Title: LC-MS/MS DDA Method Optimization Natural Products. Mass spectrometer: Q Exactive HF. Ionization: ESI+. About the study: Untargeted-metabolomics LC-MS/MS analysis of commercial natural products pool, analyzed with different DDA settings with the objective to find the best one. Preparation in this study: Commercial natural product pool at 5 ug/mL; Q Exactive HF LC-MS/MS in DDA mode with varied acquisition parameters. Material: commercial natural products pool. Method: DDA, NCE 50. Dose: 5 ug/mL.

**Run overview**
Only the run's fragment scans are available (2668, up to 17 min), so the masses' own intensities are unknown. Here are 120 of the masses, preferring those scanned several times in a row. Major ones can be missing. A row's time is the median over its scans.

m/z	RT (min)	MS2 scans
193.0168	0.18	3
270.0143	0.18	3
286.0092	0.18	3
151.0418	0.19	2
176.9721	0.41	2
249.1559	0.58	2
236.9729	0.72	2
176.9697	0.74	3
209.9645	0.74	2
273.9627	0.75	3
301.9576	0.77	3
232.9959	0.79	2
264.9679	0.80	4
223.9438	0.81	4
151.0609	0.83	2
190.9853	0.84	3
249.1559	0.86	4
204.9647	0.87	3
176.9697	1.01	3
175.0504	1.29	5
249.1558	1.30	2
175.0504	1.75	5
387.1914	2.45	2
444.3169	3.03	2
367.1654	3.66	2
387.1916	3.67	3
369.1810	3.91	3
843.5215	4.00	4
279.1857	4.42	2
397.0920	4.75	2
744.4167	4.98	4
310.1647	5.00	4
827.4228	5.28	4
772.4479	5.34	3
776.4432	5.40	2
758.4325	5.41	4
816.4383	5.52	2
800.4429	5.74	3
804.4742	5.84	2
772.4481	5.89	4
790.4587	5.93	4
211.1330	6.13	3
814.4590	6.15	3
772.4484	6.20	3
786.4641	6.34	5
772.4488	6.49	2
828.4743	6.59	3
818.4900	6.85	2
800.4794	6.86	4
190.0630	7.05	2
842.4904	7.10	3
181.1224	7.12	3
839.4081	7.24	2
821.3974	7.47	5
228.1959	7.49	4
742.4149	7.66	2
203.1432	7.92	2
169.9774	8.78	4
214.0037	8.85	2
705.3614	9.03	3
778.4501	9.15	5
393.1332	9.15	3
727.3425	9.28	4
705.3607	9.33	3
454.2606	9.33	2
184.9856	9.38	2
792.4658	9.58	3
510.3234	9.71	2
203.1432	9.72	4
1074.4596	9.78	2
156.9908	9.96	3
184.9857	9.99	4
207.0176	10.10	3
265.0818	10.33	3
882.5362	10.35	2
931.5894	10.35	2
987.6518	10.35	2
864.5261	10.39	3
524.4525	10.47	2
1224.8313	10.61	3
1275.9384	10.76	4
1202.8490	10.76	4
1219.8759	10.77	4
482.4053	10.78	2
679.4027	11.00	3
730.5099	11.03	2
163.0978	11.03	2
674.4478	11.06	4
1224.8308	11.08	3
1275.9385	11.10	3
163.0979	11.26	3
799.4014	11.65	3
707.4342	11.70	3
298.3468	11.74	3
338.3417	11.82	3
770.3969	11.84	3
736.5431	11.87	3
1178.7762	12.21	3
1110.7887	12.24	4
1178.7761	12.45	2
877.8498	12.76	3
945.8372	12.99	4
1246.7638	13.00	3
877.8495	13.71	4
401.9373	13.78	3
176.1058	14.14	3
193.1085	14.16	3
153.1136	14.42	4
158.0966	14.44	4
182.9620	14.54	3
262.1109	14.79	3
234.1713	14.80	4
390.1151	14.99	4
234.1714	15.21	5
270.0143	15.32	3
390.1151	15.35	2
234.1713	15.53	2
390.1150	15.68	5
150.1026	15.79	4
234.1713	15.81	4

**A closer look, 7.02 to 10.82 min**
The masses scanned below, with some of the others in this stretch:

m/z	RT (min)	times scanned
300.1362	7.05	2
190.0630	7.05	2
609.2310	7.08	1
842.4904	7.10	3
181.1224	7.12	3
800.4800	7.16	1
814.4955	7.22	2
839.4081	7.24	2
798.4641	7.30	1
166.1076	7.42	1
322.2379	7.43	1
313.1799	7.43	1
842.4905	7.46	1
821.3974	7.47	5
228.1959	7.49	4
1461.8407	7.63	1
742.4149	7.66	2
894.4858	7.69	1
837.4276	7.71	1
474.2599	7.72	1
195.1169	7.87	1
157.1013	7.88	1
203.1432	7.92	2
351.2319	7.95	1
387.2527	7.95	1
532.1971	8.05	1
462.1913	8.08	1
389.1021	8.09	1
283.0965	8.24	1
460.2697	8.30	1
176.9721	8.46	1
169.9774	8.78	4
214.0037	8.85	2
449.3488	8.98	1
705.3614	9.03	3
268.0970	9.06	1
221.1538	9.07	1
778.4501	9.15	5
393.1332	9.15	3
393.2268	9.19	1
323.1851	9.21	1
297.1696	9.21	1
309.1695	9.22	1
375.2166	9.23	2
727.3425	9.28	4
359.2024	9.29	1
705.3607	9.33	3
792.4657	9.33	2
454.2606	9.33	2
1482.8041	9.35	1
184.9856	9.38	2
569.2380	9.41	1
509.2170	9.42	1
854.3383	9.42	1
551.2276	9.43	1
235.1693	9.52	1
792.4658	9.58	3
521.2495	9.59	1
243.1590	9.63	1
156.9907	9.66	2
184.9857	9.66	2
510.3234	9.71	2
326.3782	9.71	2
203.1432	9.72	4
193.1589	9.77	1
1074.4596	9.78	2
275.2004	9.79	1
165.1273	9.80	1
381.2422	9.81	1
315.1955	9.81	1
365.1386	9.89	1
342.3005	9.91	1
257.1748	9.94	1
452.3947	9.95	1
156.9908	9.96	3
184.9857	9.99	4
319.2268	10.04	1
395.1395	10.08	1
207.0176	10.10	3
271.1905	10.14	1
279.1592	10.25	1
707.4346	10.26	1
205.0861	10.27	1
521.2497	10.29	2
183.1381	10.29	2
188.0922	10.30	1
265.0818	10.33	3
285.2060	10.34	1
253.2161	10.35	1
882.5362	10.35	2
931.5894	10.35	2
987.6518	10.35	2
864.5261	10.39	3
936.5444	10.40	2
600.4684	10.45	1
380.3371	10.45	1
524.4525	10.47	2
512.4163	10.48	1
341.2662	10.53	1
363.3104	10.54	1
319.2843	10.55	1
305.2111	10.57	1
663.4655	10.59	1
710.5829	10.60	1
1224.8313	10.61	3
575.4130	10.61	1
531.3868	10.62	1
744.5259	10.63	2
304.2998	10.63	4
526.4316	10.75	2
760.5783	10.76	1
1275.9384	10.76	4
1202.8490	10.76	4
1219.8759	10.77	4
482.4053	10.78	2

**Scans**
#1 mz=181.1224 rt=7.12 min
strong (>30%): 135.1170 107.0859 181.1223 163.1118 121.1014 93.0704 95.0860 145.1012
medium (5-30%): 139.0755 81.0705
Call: Level 2: Dihydroactinidiolide | C11H16O2 | [M+H]+ | CC1(C)CCCC2(C)OC(=O)C=C12.
Fragment ions:
  81.0705 C6H9+
  93.0704 C7H9+
  95.0860 C7H11+
  107.0859 C8H11+
  121.1014 C9H13+
  135.1170 C10H15+
  139.0755 C8H11O2+
  145.1012 C11H13+
  163.1118 C11H15O+
  181.1223 precursor

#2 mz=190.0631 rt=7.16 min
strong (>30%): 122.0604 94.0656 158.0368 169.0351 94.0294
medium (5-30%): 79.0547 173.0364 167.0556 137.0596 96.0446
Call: Ion formula C8H13ClNO2+; adduct and structure open.
Fragment ions:
  79.0547 C6H7+
  94.0294 C5H4NO+
  94.0656 C6H8N+
  96.0446 C5H6NO+
  122.0604 C7H8NO+
  158.0368 C7H9ClNO+
  173.0364 C8H10ClO2+

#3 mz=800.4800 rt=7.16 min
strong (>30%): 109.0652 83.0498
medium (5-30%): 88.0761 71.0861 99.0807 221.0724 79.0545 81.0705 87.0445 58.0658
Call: Ion formula C41H70NO14+; adduct and structure open. Class: Fatty Acyls.
Fragment ions:
  58.0658 C3H8N+
  71.0861 C5H11+
  79.0545 C6H7+
  81.0705 C6H9+
  83.0498 C5H7O+
  87.0445 C4H7O2+
  88.0761 C4H10NO+
  99.0807 C6H11O+
  109.0652 C7H9O+

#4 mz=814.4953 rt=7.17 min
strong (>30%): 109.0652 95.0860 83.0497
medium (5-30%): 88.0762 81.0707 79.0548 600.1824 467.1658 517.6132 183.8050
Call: Likely formula C42H71NO14 ([M+H]+, ion C42H72NO14+). Class: Fatty Acyls.
Fragment ions:
  79.0548 C6H7+
  81.0707 C6H9+
  83.0497 C5H7O+
  88.0762 C4H10NO+
  95.0860 C7H11+
  109.0652 C7H9O+
Candidates for C42H71NO14 [M+H]+, with the chance of each:
  COC1C(O)CC(=O)OC(C)CC=CC=CC(O)C(C)CC(CC=O)C1OC1OC(C)C(OC2CC(C)(O)C(OC(=O)CCCC(C)C)C(C)O2)C(N(C)C)C1O (in silico), p=0.06
  CCCOC1(C)CC(OC2C(C)OC(OC3C(CC=O)CC(C)C(O)C=CC=CCC(C)OC(=O)CC(O)C3OC)C(O)C2N(C)C)OC(C)C1OC(=O)CCC, p=0.05
  CCC1CC(C)C(O)C=CC=CCC(C)OC(=O)CC(OC(C)=O)C(OC)C1OC1OC(C)C(OC2CC(C)(O)C(OC(=O)CC(C)C)C(C)O2)C(N(C)C)C1O, p=0.03
  CCCCCCC(=O)OC1C(C)OC(OC2C(C)OC(OC3C(CC=O)CC(C)C(O)C=CC=CCC(C)OC(=O)CC(O)C3OC)C(O)C2N(C)C)CC1(C)O (in silico), p=0.03
  none of these, p=0.83

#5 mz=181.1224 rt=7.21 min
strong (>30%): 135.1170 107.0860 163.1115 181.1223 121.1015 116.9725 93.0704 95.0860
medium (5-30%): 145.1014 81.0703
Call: Neutral formula C11H16O2 ([M+H]+); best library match Dihydroactinidiolide, SMILES CC1(C)CCCC2(C)OC(=O)C=C12.
Fragment ions:
  81.0703 C6H9+
  93.0704 C7H9+
  95.0860 C7H11+
  107.0860 C8H11+
  121.1015 C9H13+
  135.1170 C10H15+
  145.1014 C11H13+
  163.1115 C11H15O+
  181.1223 precursor

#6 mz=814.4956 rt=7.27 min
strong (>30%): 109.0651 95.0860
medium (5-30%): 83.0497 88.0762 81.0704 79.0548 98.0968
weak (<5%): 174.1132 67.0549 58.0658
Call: Ion formula C42H72NO14+; adduct and structure open. Class: Fatty Acyls.
Fragment ions:
  58.0658 C3H8N+
  67.0549 C5H7+
  79.0548 C6H7+
  81.0704 C6H9+
  83.0497 C5H7O+
  88.0762 C4H10NO+
  95.0860 C7H11+
  98.0968 C6H12N+
  109.0651 C7H9O+
  174.1132 C8H16NO3+

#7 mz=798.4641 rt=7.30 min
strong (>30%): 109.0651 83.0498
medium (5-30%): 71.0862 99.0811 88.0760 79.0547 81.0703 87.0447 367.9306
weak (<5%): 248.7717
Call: Ion formula C41H68NO14+; adduct and structure open.
Fragment ions:
  71.0862 C5H11+
  79.0547 C6H7+
  81.0703 C6H9+
  83.0498 C5H7O+
  87.0447 C4H7O2+
  88.0760 C4H10NO+
  99.0811 C6H11O+
  109.0651 C7H9O+

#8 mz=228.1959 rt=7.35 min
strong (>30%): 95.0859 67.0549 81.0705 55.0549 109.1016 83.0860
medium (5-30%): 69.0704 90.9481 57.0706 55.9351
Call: Ion formula C13H26NO2+; adduct and structure open.
Fragment ions:
  55.0549 C4H7+
  57.0706 C4H9+
  67.0549 C5H7+
  69.0704 C5H9+
  81.0705 C6H9+
  83.0860 C6H11+
  95.0859 C7H11+
  109.1016 C8H13+
Candidates for C13H25NO2 [M+H]+, with the chance of each:
  13-aminotridec-8-enoic acid, NCCCCC=CCCCCCCC(=O)O, p=0.20
  12-oxotridecanamide, CC(=O)CCCCCCCCCCC(N)=O, p=0.17
  none of these, p=0.63

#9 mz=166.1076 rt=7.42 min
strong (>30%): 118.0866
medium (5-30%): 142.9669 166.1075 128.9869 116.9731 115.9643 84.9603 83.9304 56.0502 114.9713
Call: Ion formula C6H16NO4+; adduct and structure open.
Fragment ions:
  56.0502 C3H6N+
  118.0866 C5H12NO2+
  166.1075 precursor
Candidates for C6H15NO4 [M+H]+, with the chance of each:
  2-hydroxy-N,N-bis(2-hydroxyethyl)ethanamine oxide, [O-][N+](CCO)(CCO)CCO, p=0.48
  none of these, p=0.52

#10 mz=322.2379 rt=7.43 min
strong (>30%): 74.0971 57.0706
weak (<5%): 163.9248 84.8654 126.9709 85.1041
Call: Ion formula C19H32NO3+; adduct and structure open.
Fragment ions:
  57.0706 C4H9+
  74.0971 C4H12N+
Candidates, with the chance of each:
  CC[N+](C)(C)CC1C(=O)OC23C(CCC4(C)OC42)C(C)CCC13 as [M]+, p=0.11
  3-(4-butoxy-3-ethoxyphenyl)-N-butylpropanamide, CCCCNC(=O)CCc1ccc(OCCCC)c(OCC)c1 as [M+H]+, p=0.03
  none of these, p=0.86

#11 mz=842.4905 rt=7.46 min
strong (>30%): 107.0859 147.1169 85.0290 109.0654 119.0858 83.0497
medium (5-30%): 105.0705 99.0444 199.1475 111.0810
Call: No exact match. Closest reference: Hexopyranose, 1-O-[3-[(6-deoxyhexopyranosyl)oxy]-27-hydroxy-27,28-dioxours-12-en-28-yl]-, CC1CCC2(C(=O)OC3OC(CO)C(O)C(O)C3O)CCC3(C(=O)O)C(=CCC4C5(C)CCC(OC6OC(C)C(O)C(O)C6O)C(C)(C)C5CCC43C)C2C1C ([M+NH4]+ 812.4791), shifted by +30.0106 (+CH2O). That gives C43H68O15 ([M+NH4]+). The scaffold is a hypothesis.
Fragment ions:
  83.0497 C5H7O+
  85.0290 C4H5O2+
  99.0444 C5H7O2+
  105.0705 C8H9+
  107.0859 C8H11+
  109.0654 C7H9O+
  111.0810 C7H11O+
  119.0858 C9H11+
  147.1169 C11H15+

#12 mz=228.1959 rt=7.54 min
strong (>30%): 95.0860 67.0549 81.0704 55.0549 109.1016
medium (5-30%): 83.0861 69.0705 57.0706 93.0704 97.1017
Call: Ion formula C13H26NO2+; adduct and structure open.
Fragment ions:
  55.0549 C4H7+
  57.0706 C4H9+
  67.0549 C5H7+
  69.0705 C5H9+
  81.0704 C6H9+
  83.0861 C6H11+
  93.0704 C7H9+
  95.0860 C7H11+
  97.1017 C7H13+
  109.1016 C8H13+

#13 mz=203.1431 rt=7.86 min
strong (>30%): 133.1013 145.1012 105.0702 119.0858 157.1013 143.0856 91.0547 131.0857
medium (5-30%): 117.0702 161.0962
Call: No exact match. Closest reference: 8a-methyl-3,5-dimethylidene-dodecahydronaphtho[2,3-b]furan-2-one, C=C1C(=O)OC2CC3(C)CCCC(=C)C3CC12 ([M+H-H2O]+ 215.1430), shifted by -12.0000 (-C). Ion formula C14H19O+. The scaffold is a hypothesis.
Fragment ions:
  91.0547 C7H7+
  105.0702 C8H9+
  117.0702 C9H9+
  119.0858 C9H11+
  131.0857 C10H11+
  133.1013 C10H13+
  143.0856 C11H11+
  145.1012 C11H13+
  157.1013 C12H13+
  161.0962 C11H13O+

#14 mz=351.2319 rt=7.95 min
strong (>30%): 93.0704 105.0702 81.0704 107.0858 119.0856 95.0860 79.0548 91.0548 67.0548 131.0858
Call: Ion formula C24H31O2+; adduct and structure open.
Fragment ions:
  67.0548 C5H7+
  79.0548 C6H7+
  81.0704 C6H9+
  91.0548 C7H7+
  93.0704 C7H9+
  95.0860 C7H11+
  105.0702 C8H9+
  107.0858 C8H11+
  119.0856 C9H11+
  131.0858 C10H11+
Candidates, with the chance of each:
  Bufalin, CC12CCC(O)CC1CCC1C2CCC2(C)C(c3ccc(=O)oc3)CCC12O as [M+H-2H2O]+, p=0.07
  CC1=CC2=CCC3C(C(O)CC4(C)C3C3CC3C43CCC(=O)O3)C2(C)CC1 as [M+H-H2O]+, p=0.04
  none of these, p=0.89

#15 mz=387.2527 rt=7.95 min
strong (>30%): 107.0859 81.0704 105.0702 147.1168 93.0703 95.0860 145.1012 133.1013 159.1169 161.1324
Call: [M+H]+, C24H34O4, CC12CCC3C(CCC4CC(O)CCC43C)C1(O)CCC2c1ccc(=O)oc1, Bufalin [level 2] No standard was run, so an isomer is possible.
Fragment ions:
  81.0704 C6H9+
  93.0703 C7H9+
  95.0860 C7H11+
  105.0702 C8H9+
  107.0859 C8H11+
  133.1013 C10H13+
  145.1012 C11H13+
  147.1168 C11H15+
  159.1169 C12H15+
  161.1324 C12H17+

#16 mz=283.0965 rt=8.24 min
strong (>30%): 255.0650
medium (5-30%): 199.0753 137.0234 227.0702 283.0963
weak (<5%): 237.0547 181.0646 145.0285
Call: Ion formula C17H15O4+; adduct and structure open.
Fragment ions:
  137.0234 C7H5O3+
  199.0753 C13H11O2+
  227.0702 C14H11O3+
  237.0547 C15H9O3+
  255.0650 C15H11O4+
  283.0963 precursor

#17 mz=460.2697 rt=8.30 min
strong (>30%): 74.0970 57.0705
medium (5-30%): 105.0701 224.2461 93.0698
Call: Low-mass fragments fit 105.0701 C8H9+, 93.0698 C7H9+, 74.0970 C4H12N+. No confident formula. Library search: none.

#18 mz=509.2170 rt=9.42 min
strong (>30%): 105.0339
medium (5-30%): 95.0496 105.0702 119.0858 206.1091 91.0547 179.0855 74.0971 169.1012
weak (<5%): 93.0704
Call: Ion formula C29H33O8+; adduct and structure open.
Fragment ions:
  91.0547 C7H7+
  93.0704 C7H9+
  95.0496 C6H7O+
  105.0339 C7H5O+
  105.0702 C8H9+
  119.0858 C9H11+
  169.1012 C13H13+
  179.0855 C14H11+

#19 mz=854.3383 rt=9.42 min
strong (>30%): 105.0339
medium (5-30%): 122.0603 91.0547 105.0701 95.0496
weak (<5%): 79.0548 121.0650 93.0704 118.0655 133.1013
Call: Putatively Paclitaxel (C47H51NO14, [M+H]+): C1(OC(=O)c2ccccc2)C2C3(OC(C)=O)COC3CC(O)C2(C)C(=O)C(OC(C)=O)C2=C(C)C(OC(=O)C(O)C(N=C(O)c3ccccc3)c3ccccc3)CC1(O)C2(C)C Alternative with the same formula: Taxol (CC(=O)OC1=C2C(C)C(OC(=O)C(O)C(NC(=O)c3ccccc3)c3ccccc3)CC(O)(C(OC(=O)c3ccccc3)C3C4(OC(C)=O)COC4CC(O)C3(C)C1=O)C2(C)C).
Fragment ions:
  79.0548 C6H7+
  91.0547 C7H7+
  93.0704 C7H9+
  95.0496 C6H7O+
  105.0339 C7H5O+
  105.0701 C8H9+
  118.0655 C8H8N+
  121.0650 C8H9O+
  122.0603 C7H8NO+
  133.1013 C10H13+

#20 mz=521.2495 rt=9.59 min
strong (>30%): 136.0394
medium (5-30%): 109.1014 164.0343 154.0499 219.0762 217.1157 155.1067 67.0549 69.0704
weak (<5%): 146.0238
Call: Tentatively Antimycin A3, CCCCC1C(=O)OC(C)C(NC(=O)c2cccc(NC=O)c2O)C(=O)OC(C)C1OC(=O)CC(C)C (C26H36N2O9, [M+H]+).
Fragment ions:
  67.0549 C5H7+
  69.0704 C5H9+
  109.1014 C8H13+
  136.0394 C7H6NO2+
  154.0499 C7H8NO3+
  155.1067 C9H15O2+
  164.0343 C8H6NO3+
  219.0762 C11H11N2O3+
Candidates for C26H36N2O9 [M+H]+, with the chance of each:
  Antimycin A3, CCCCC1C(=O)OC(C)C(NC(=O)c2cccc(NC=O)c2O)C(=O)OC(C)C1OC(=O)CC(C)C, p=0.62
  Antimycin A3a 2'R-epimer, CCCCC1C(=O)OC(C)C(NC(=O)c2cccc(NC=O)c2O)C(=O)OC(C)C1OC(=O)C(C)CC, p=0.09
  CCCCC1C(=O)OC(C)C(NC(=O)c2cccc(NC=O)c2O)C(=O)OC(C)C1C(=O)OCC(C)C, p=0.04
  CCCCC1C(=O)OC(C)C(NC(=O)c2ccc(NC=O)c(O)c2)C(=O)OC(C)C1OC(=O)C(C)(C)C, p=0.03
  none of these, p=0.22

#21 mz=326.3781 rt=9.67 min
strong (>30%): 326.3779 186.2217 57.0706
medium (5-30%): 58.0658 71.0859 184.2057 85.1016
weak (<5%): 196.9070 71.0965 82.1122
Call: Didecyl-dimethylammonium, CCCCCCCCCC[N+](C)(C)CCCCCCCCCC or a close isomer (C22H48N, [M]+).
Fragment ions:
  57.0706 C4H9+
  58.0658 C3H8N+
  71.0859 C5H11+
  85.1016 C6H13+
  184.2057 C12H26N+
  186.2217 C12H28N+
  326.3779 precursor

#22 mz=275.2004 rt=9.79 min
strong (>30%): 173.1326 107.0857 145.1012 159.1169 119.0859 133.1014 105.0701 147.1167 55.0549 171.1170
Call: Ion formula C18H27O2+; adduct and structure open.
Fragment ions:
  55.0549 C4H7+
  105.0701 C8H9+
  107.0857 C8H11+
  119.0859 C9H11+
  133.1014 C10H13+
  145.1012 C11H13+
  147.1167 C11H15+
  159.1169 C12H15+
  171.1170 C13H15+
  173.1326 C13H17+

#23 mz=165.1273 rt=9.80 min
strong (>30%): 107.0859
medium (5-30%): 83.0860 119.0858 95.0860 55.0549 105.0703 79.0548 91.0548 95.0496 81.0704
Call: Ion formula C11H17O+; adduct and structure open.
Fragment ions:
  55.0549 C4H7+
  79.0548 C6H7+
  81.0704 C6H9+
  83.0860 C6H11+
  91.0548 C7H7+
  95.0496 C6H7O+
  95.0860 C7H11+
  105.0703 C8H9+
  107.0859 C8H11+
  119.0858 C9H11+

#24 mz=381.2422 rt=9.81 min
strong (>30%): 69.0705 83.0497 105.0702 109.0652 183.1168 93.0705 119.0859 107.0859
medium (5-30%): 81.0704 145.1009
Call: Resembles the [M+H]+ spectrum of Drospirenone (CC12CCC(=O)C=C1C1CC1C1C2CCC2(C)C1C1CC1C21CCC(=O)O1, m/z 367.2268); the precursor differs by +CH2. Likely C25H32O3, observed as [M+H]+. The link is tentative.
Fragment ions:
  69.0705 C5H9+
  81.0704 C6H9+
  83.0497 C5H7O+
  93.0705 C7H9+
  105.0702 C8H9+
  107.0859 C8H11+
  109.0652 C7H9O+
  119.0859 C9H11+
  145.1009 C11H13+
  183.1168 C14H15+

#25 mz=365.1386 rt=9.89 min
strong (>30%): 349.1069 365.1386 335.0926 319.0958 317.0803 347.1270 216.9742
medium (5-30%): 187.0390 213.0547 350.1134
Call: Likely formula C22H20O5 ([M+H]+, ion C22H21O5+).
Fragment ions:
  187.0390 C11H7O3+
  213.0547 C13H9O3+
  335.0926 C20H15O5+
  349.1069 C21H17O5+
  365.1386 precursor
Candidates for C22H20O5 [M+H]+, with the chance of each:
  COc1ccc(-c2coc3c4c(ccc3c2=O)OC(C)(C)C=C4)cc1OC, p=0.45
  COc1ccc(-c2cc(=O)c3ccc4c(c3o2)C=CC(C)(C)O4)cc1OC, p=0.05
  COc1cccc(-c2cc(=O)c3ccc4c(c3o2)C=CC(C)(C)O4)c1OC, p=0.04
  none of these, p=0.46

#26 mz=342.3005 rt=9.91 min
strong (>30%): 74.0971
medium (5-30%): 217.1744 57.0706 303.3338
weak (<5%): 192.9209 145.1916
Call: Ion formula C20H40NO3+; adduct and structure open.
Fragment ions:
  57.0706 C4H9+
  74.0971 C4H12N+

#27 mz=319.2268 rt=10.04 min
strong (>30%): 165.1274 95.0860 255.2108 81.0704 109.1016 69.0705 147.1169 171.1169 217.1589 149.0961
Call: Ion formula C20H31O3+; adduct and structure open.
Fragment ions:
  69.0705 C5H9+
  81.0704 C6H9+
  95.0860 C7H11+
  109.1016 C8H13+
  147.1169 C11H15+
  149.0961 C10H13O+
  165.1274 C11H17O+
  171.1169 C13H15+
  217.1589 C15H21O+
  255.2108 C19H27+

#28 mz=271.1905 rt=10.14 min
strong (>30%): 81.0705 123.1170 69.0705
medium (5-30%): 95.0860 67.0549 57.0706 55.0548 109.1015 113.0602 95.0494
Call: Likely formula C15H26O4 ([M+H]+, ion C15H27O4+).
Fragment ions:
  55.0548 C4H7+
  57.0706 C4H9+
  67.0549 C5H7+
  69.0705 C5H9+
  81.0705 C6H9+
  95.0494 C6H7O+
  95.0860 C7H11+
  109.1015 C8H13+
  113.0602 C6H9O2+
  123.1170 C9H15+

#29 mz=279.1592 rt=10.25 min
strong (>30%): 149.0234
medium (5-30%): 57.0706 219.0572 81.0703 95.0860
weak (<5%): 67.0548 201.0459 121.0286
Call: Neutral formula C16H22O4 ([M+H]+); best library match Dibutyl phthalate, SMILES CCCCOC(=O)c1ccccc1C(=O)OCCCC. The isomer O=C1CCC2(CC1)OOC1(O2)C2CC3CC(C2)CC1C3 fits about as well.
Fragment ions:
  57.0706 C4H9+
  67.0548 C5H7+
  81.0703 C6H9+
  95.0860 C7H11+
  121.0286 C7H5O2+
  149.0234 C8H5O3+

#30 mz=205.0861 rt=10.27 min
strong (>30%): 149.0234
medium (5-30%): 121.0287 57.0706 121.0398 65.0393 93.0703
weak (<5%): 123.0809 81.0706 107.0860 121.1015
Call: Ion formula C12H13O3+; adduct and structure open.
Fragment ions:
  57.0706 C4H9+
  65.0393 C5H5+
  81.0706 C6H9+
  93.0703 C7H9+
  121.0287 C7H5O2+
  123.0809 C8H11O+
  149.0234 C8H5O3+

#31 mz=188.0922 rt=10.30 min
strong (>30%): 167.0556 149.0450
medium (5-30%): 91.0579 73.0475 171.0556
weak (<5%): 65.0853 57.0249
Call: Likely siloxane background ion.

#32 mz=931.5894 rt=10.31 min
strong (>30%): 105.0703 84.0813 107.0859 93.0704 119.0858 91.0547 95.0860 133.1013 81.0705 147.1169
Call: [M+NH4]+ of C51H79NO13, probably Rapamycin, COC1CC2CCC(C)C(O)(O2)C(=O)C(=O)N2CCCCC2C(=O)OC(C(C)CC2CCC(O)C(OC)C2)CC(=O)C(C)C=C(C)C(O)C(OC)C(=O)C(C)CC(C)C=CC=CC=C1C.
Fragment ions:
  81.0705 C6H9+
  84.0813 C5H10N+ tetrahydropyridinium (piperidine type)
  91.0547 C7H7+
  93.0704 C7H9+
  95.0860 C7H11+
  105.0703 C8H9+
  107.0859 C8H11+
  119.0858 C9H11+
  133.1013 C10H13+
  147.1169 C11H15+
Candidates for C51H79NO13 [M+NH4]+, with the chance of each:
  Rapamycin, COC1CC2CCC(C)C(O)(O2)C(=O)C(=O)N2CCCCC2C(=O)OC(C(C)CC2CCC(O)C(OC)C2)CC(=O)C(C)C=C(C)C(O)C(OC)C(=O)C(C)CC(C)C=CC=CC=C1C, p=0.77
  Seco Rapamycin, COC(CC1CCC(C)C(O)(C(=O)C(=O)N2CCCCC2C(=O)O)O1)C(C)=CC=CC=CC(C)CC(C)C(=O)C(OC)C(O)C(C)=CC(C)C(=O)C=CC(C)CC1CCC(O)C(OC)C1, p=0.04
  none of these, p=0.19

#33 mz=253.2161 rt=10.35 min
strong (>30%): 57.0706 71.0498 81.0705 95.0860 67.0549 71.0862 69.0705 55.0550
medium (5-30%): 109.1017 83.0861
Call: Ion formula C16H29O2+; adduct and structure open.
Fragment ions:
  55.0550 C4H7+
  57.0706 C4H9+
  67.0549 C5H7+
  69.0705 C5H9+
  71.0498 C4H7O+
  71.0862 C5H11+
  81.0705 C6H9+
  83.0861 C6H11+
  95.0860 C7H11+
  109.1017 C8H13+

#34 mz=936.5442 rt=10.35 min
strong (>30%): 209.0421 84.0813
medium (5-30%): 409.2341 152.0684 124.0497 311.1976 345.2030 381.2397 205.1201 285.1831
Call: Appears at about the same time as scan 32, and the two masses fit one molecule, C51H79NO13, as [M+NH4]+ there and [M+Na]+ here. Tentative: Rapamycin (C51H79NO13, [M+Na]+), COC1CC2CCC(C)C(O)(O2)C(=O)C(=O)N2CCCCC2C(=O)OC(C(C)CC2CCC(O)C(OC)C2)CC(=O)C(C)C=C(C)C(O)C(OC)C(=O)C(C)CC(C)C=CC=CC=C1C, or a close isomer. Ambiguous: COC1CC2CCC(C)C(O)(O2)C(=O)C(=O)N2CCCCC2C(=O)OC(C(C)CC2CCC(O)C(OC)C2)CC(=O)C(C)=CC(C)C(O)C(OC)C(=O)C(C)CC(C)C=CC=CC=C1C fits too.
Fragment ions:
  84.0813 C5H10N+
  152.0684 C6H11NNaO2+
  205.1201 C11H18NaO2+
  209.0421 C8H10NaO5+
  285.1831 C17H26NaO2+
  381.2397 C23H34NaO3+

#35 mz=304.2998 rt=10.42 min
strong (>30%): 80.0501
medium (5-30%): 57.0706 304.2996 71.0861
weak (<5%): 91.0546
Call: Ion formula C21H38N+; adduct and structure open.
Fragment ions:
  57.0706 C4H9+
  71.0861 C5H11+
  80.0501 C5H6N+
  304.2996 precursor

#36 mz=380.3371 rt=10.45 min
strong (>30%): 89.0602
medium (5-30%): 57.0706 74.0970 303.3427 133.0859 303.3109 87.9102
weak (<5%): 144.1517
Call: [M+NH4]+ of C20H42O5; probably 3,6,9,12-Tetraoxatetracosan-1-ol, CCCCCCCCCCCCOCCOCCOCCOCCO or a near isomer.
Fragment ions:
  57.0706 C4H9+
Candidates for C20H42O5 [M+NH4]+, with the chance of each:
  3,6,9,12-Tetraoxatetracosan-1-ol, CCCCCCCCCCCCOCCOCCOCCOCCO, p=0.46
  2-[2-[2-(2-dodecan-2-yloxyethoxy)ethoxy]ethoxy]ethanol, CCCCCCCCCCC(C)OCCOCCOCCOCCO, p=0.06
  none of these, p=0.48

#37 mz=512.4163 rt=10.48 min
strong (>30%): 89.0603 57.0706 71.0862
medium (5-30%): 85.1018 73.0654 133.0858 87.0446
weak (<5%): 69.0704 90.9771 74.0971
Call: Tentatively Dodecylheptaglycol, CCCCCCCCCCCCOCCOCCOCCOCCOCCOCCOCCO or a related isomer (C26H54O8, [M+NH4]+).
Fragment ions:
  57.0706 C4H9+
  69.0704 C5H9+
  71.0862 C5H11+
  73.0654 C4H9O+
  85.1018 C6H13+
  87.0446 C4H7O2+
  89.0603 C4H9O2+
  133.0858 C6H13O3+

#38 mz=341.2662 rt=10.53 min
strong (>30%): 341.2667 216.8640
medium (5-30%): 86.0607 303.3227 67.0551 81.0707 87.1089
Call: Ion formula C18H38NaO4+; adduct and structure open. Another ion of the same compound would help confirm this.

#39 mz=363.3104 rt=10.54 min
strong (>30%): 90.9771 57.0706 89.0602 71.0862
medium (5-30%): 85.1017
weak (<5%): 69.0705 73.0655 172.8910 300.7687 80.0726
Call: Tentatively 3,6,9,12-Tetraoxatetracosan-1-ol, CCCCCCCCCCCCOCCOCCOCCOCCO or a related isomer (C20H42O5, [M+H]+). Class: Organooxygen compounds.
Fragment ions:
  57.0706 C4H9+
  69.0705 C5H9+
  71.0862 C5H11+
  73.0655 C4H9O+
  85.1017 C6H13+

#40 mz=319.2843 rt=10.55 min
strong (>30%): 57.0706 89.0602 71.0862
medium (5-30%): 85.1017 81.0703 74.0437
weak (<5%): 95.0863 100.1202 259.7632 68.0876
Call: [M+H]+ of C18H38O4; probably Triethylene Glycol Monododecyl Ether, CCCCCCCCCCCCOCCOCCOCCO or a near isomer.
Fragment ions:
  57.0706 C4H9+
  71.0862 C5H11+
  81.0703 C6H9+
  85.1017 C6H13+
  95.0863 C7H11+

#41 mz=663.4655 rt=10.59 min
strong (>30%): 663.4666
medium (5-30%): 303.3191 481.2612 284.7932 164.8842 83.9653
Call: Best ion formula, uncertain: C33H68NaO11+. Another ion of the same compound would help confirm this.

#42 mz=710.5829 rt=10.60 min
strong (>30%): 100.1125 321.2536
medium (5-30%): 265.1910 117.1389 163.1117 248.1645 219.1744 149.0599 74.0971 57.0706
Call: Best ion formula, uncertain: C44H76N3O4+.
Fragment ions:
  57.0706 C4H9+
  74.0971 C4H12N+
  100.1125 C6H14N+
  117.1389 C6H17N2+
  149.0599 C9H9O2+
  163.1117 C11H15O+
  219.1744 C15H23O+
  248.1645 C15H22NO2+
  265.1910 C15H25N2O2+
  321.2536 C19H33N2O2+

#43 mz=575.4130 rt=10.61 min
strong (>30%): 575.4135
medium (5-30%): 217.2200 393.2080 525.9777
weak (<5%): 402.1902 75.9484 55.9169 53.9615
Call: Ion formula C29H60NaO9+; adduct and structure open. Another ion of the same compound would help confirm this.

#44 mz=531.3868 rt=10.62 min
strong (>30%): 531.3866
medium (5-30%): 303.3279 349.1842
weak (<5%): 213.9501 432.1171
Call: Ion formula C27H56NaO8+; adduct and structure open. Another ion of the same compound would help confirm this.

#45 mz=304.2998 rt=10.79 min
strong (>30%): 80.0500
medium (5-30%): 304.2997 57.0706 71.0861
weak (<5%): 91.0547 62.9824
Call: Ion formula C21H38N+; adduct and structure open.
Fragment ions:
  57.0706 C4H9+
  71.0861 C5H11+
  80.0500 C5H6N+
  91.0547 C7H7+
  304.2997 precursor

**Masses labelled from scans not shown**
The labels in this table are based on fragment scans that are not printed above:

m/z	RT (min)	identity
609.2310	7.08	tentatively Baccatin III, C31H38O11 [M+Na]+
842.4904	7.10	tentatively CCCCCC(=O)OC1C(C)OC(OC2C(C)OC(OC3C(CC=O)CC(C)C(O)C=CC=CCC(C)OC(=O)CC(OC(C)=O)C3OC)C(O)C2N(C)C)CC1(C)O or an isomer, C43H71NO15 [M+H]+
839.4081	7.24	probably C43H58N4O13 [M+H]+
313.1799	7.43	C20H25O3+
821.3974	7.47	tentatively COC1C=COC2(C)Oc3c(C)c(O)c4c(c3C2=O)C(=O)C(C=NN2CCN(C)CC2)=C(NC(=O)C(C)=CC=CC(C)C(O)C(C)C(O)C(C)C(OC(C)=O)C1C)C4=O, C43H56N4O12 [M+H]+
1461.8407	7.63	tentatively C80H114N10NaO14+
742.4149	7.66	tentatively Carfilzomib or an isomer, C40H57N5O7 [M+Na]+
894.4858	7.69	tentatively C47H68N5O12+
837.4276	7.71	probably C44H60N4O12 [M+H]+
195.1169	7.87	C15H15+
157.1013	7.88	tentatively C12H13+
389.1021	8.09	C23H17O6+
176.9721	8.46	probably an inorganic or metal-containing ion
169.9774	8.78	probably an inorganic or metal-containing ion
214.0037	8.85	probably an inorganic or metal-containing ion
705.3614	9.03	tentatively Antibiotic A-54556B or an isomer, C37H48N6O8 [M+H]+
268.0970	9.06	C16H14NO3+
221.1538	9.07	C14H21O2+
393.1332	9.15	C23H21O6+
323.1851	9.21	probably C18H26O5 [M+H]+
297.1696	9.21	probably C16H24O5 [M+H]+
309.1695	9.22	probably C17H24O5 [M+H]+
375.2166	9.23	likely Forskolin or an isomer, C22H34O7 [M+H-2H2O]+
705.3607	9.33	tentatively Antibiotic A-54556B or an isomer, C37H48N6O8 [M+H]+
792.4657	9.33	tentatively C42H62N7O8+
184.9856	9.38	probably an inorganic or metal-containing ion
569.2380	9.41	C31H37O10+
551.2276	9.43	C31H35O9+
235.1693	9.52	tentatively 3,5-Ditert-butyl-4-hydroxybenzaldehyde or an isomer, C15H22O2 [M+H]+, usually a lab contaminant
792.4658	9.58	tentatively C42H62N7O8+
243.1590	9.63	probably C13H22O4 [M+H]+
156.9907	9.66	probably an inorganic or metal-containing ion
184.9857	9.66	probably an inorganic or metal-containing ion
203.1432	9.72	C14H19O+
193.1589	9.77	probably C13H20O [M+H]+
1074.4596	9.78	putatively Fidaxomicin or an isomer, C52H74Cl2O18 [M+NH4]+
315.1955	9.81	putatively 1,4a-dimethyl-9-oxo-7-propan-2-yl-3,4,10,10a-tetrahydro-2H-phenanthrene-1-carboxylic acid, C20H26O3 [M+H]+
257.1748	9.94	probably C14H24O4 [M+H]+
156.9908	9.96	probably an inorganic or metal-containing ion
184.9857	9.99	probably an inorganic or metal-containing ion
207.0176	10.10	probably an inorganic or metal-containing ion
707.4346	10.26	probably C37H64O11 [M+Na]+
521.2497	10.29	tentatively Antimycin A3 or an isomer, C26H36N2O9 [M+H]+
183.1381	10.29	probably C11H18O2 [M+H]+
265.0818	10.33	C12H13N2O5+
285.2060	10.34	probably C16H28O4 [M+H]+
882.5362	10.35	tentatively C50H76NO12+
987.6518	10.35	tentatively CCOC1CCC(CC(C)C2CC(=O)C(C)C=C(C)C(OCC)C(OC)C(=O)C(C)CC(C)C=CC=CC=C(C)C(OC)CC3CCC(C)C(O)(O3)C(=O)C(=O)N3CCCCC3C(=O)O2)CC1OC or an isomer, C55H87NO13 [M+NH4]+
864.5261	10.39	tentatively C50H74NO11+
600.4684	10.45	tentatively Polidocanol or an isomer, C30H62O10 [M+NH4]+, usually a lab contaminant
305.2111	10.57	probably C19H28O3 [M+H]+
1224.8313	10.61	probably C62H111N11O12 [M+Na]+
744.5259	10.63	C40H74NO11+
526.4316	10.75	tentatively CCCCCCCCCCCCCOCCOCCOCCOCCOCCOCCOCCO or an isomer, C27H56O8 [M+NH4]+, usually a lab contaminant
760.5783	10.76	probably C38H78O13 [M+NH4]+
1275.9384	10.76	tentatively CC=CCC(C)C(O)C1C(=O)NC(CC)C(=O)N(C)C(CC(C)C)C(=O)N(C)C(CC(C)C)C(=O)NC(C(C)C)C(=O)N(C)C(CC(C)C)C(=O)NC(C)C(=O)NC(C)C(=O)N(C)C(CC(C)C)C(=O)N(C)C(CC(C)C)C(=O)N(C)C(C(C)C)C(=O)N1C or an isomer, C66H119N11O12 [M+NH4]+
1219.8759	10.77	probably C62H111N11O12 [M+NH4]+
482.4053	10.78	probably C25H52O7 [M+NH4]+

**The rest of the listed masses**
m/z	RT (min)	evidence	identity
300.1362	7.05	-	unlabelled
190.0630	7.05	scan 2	C8H13ClNO2+
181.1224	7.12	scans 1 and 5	putatively Dihydroactinidiolide, C11H16O2 [M+H]+
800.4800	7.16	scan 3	C41H70NO14+
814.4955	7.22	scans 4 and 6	probably C42H71NO14 [M+H]+
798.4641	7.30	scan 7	C41H68NO14+
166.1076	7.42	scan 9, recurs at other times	C6H16NO4+ (perhaps background, or a peak's tail)
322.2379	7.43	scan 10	C19H32NO3+
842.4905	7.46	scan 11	probably C43H68O15 [M+NH4]+
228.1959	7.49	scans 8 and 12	C13H26NO2+
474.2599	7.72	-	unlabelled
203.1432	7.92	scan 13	C14H19O+
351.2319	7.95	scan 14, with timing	probably [M+H-2H2O]+ of the molecule that gives 387.2527 (putatively Bufalin)
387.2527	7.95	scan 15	putatively Bufalin, C24H34O4 [M+H]+
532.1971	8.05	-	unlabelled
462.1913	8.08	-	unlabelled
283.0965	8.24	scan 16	C17H15O4+
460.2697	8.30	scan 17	unlabelled
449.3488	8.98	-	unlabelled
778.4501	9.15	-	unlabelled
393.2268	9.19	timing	probably [M+H-H2O]+ of the molecule that gives 375.2166 (likely Forskolin or an isomer)
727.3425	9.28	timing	probably [M+Na]+ of the molecule that gives 705.3607 (tentatively Antibiotic A-54556B or an isomer)
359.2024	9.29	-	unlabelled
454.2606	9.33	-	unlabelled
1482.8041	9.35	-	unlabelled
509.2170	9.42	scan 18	C29H33O8+
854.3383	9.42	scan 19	putatively Paclitaxel or an isomer, C47H51NO14 [M+H]+
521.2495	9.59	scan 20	tentatively Antimycin A3, C26H36N2O9 [M+H]+
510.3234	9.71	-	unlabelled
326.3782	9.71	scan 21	Didecyl-dimethylammonium or an isomer, C22H48N [M]+, usually a lab contaminant
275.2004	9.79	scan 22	C18H27O2+
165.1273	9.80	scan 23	C11H17O+
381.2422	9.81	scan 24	probably C25H32O3 [M+H]+
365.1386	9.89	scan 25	probably C22H20O5 [M+H]+
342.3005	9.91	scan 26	C20H40NO3+
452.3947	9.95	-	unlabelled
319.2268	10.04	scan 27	C20H31O3+
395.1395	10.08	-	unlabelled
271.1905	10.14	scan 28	probably C15H26O4 [M+H]+
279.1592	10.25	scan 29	putatively Dibutyl phthalate or an isomer, C16H22O4 [M+H]+, usually a lab contaminant
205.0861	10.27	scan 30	C12H13O3+
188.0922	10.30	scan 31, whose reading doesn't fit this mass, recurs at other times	unlabelled (perhaps background, or a peak's tail)
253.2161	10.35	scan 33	C16H29O2+
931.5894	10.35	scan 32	likely Rapamycin, C51H79NO13 [M+NH4]+
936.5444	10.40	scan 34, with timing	probably [M+Na]+ of the molecule that gives 931.5894 (likely Rapamycin)
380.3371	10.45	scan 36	likely 3,6,9,12-Tetraoxatetracosan-1-ol or an isomer, C20H42O5 [M+NH4]+, usually a lab contaminant
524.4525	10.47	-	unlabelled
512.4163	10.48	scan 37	tentatively Dodecylheptaglycol or an isomer, C26H54O8 [M+NH4]+, usually a lab contaminant
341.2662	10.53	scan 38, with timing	probably [M+Na]+ of the molecule that gives 319.2843 (likely Triethylene Glycol Monododecyl Ether or an isomer), usually a lab contaminant
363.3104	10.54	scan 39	tentatively 3,6,9,12-Tetraoxatetracosan-1-ol or an isomer, C20H42O5 [M+H]+, usually a lab contaminant
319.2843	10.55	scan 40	likely Triethylene Glycol Monododecyl Ether or an isomer, C18H38O4 [M+H]+, usually a lab contaminant
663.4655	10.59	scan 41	tentatively C33H68NaO11+
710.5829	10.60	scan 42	tentatively C44H76N3O4+
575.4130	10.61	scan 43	probably C29H60NaO9+
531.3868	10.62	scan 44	probably C27H56NaO8+
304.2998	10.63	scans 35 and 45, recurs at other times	C21H38N+ (perhaps background, or a peak's tail)
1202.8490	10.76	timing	probably [M+H]+ of the molecule that gives 1219.8759 (C62H111N11O12)

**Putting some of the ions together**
- At 7.95 min, 2 masses probably come from one molecule, putatively Bufalin (C24H34O4): 387.2527 [M+H]+ and 351.2319 [M+H-2H2O]+.
- At 9.23 min, 2 masses probably come from one molecule, likely Forskolin or an isomer (C22H34O7): 375.2166 [M+H-2H2O]+ and 393.2268 [M+H-H2O]+.
- At 9.33 min, 2 masses probably come from one molecule, tentatively Antibiotic A-54556B or an isomer (C37H48N6O8): 705.3607 [M+H]+ and 727.3425 [M+Na]+.
- At 10.35 min, 2 masses probably come from one molecule, likely Rapamycin (C51H79NO13): 931.5894 [M+NH4]+ and 936.5444 [M+Na]+.
- At 10.55 min, 2 masses probably come from one molecule, likely Triethylene Glycol Monododecyl Ether or an isomer (C18H38O4), usually a lab contaminant: 319.2843 [M+H]+ and 341.2662 [M+Na]+.
- At 10.77 min, 2 masses probably come from one molecule, C62H111N11O12: 1219.8759 [M+NH4]+ and 1202.8490 [M+H]+.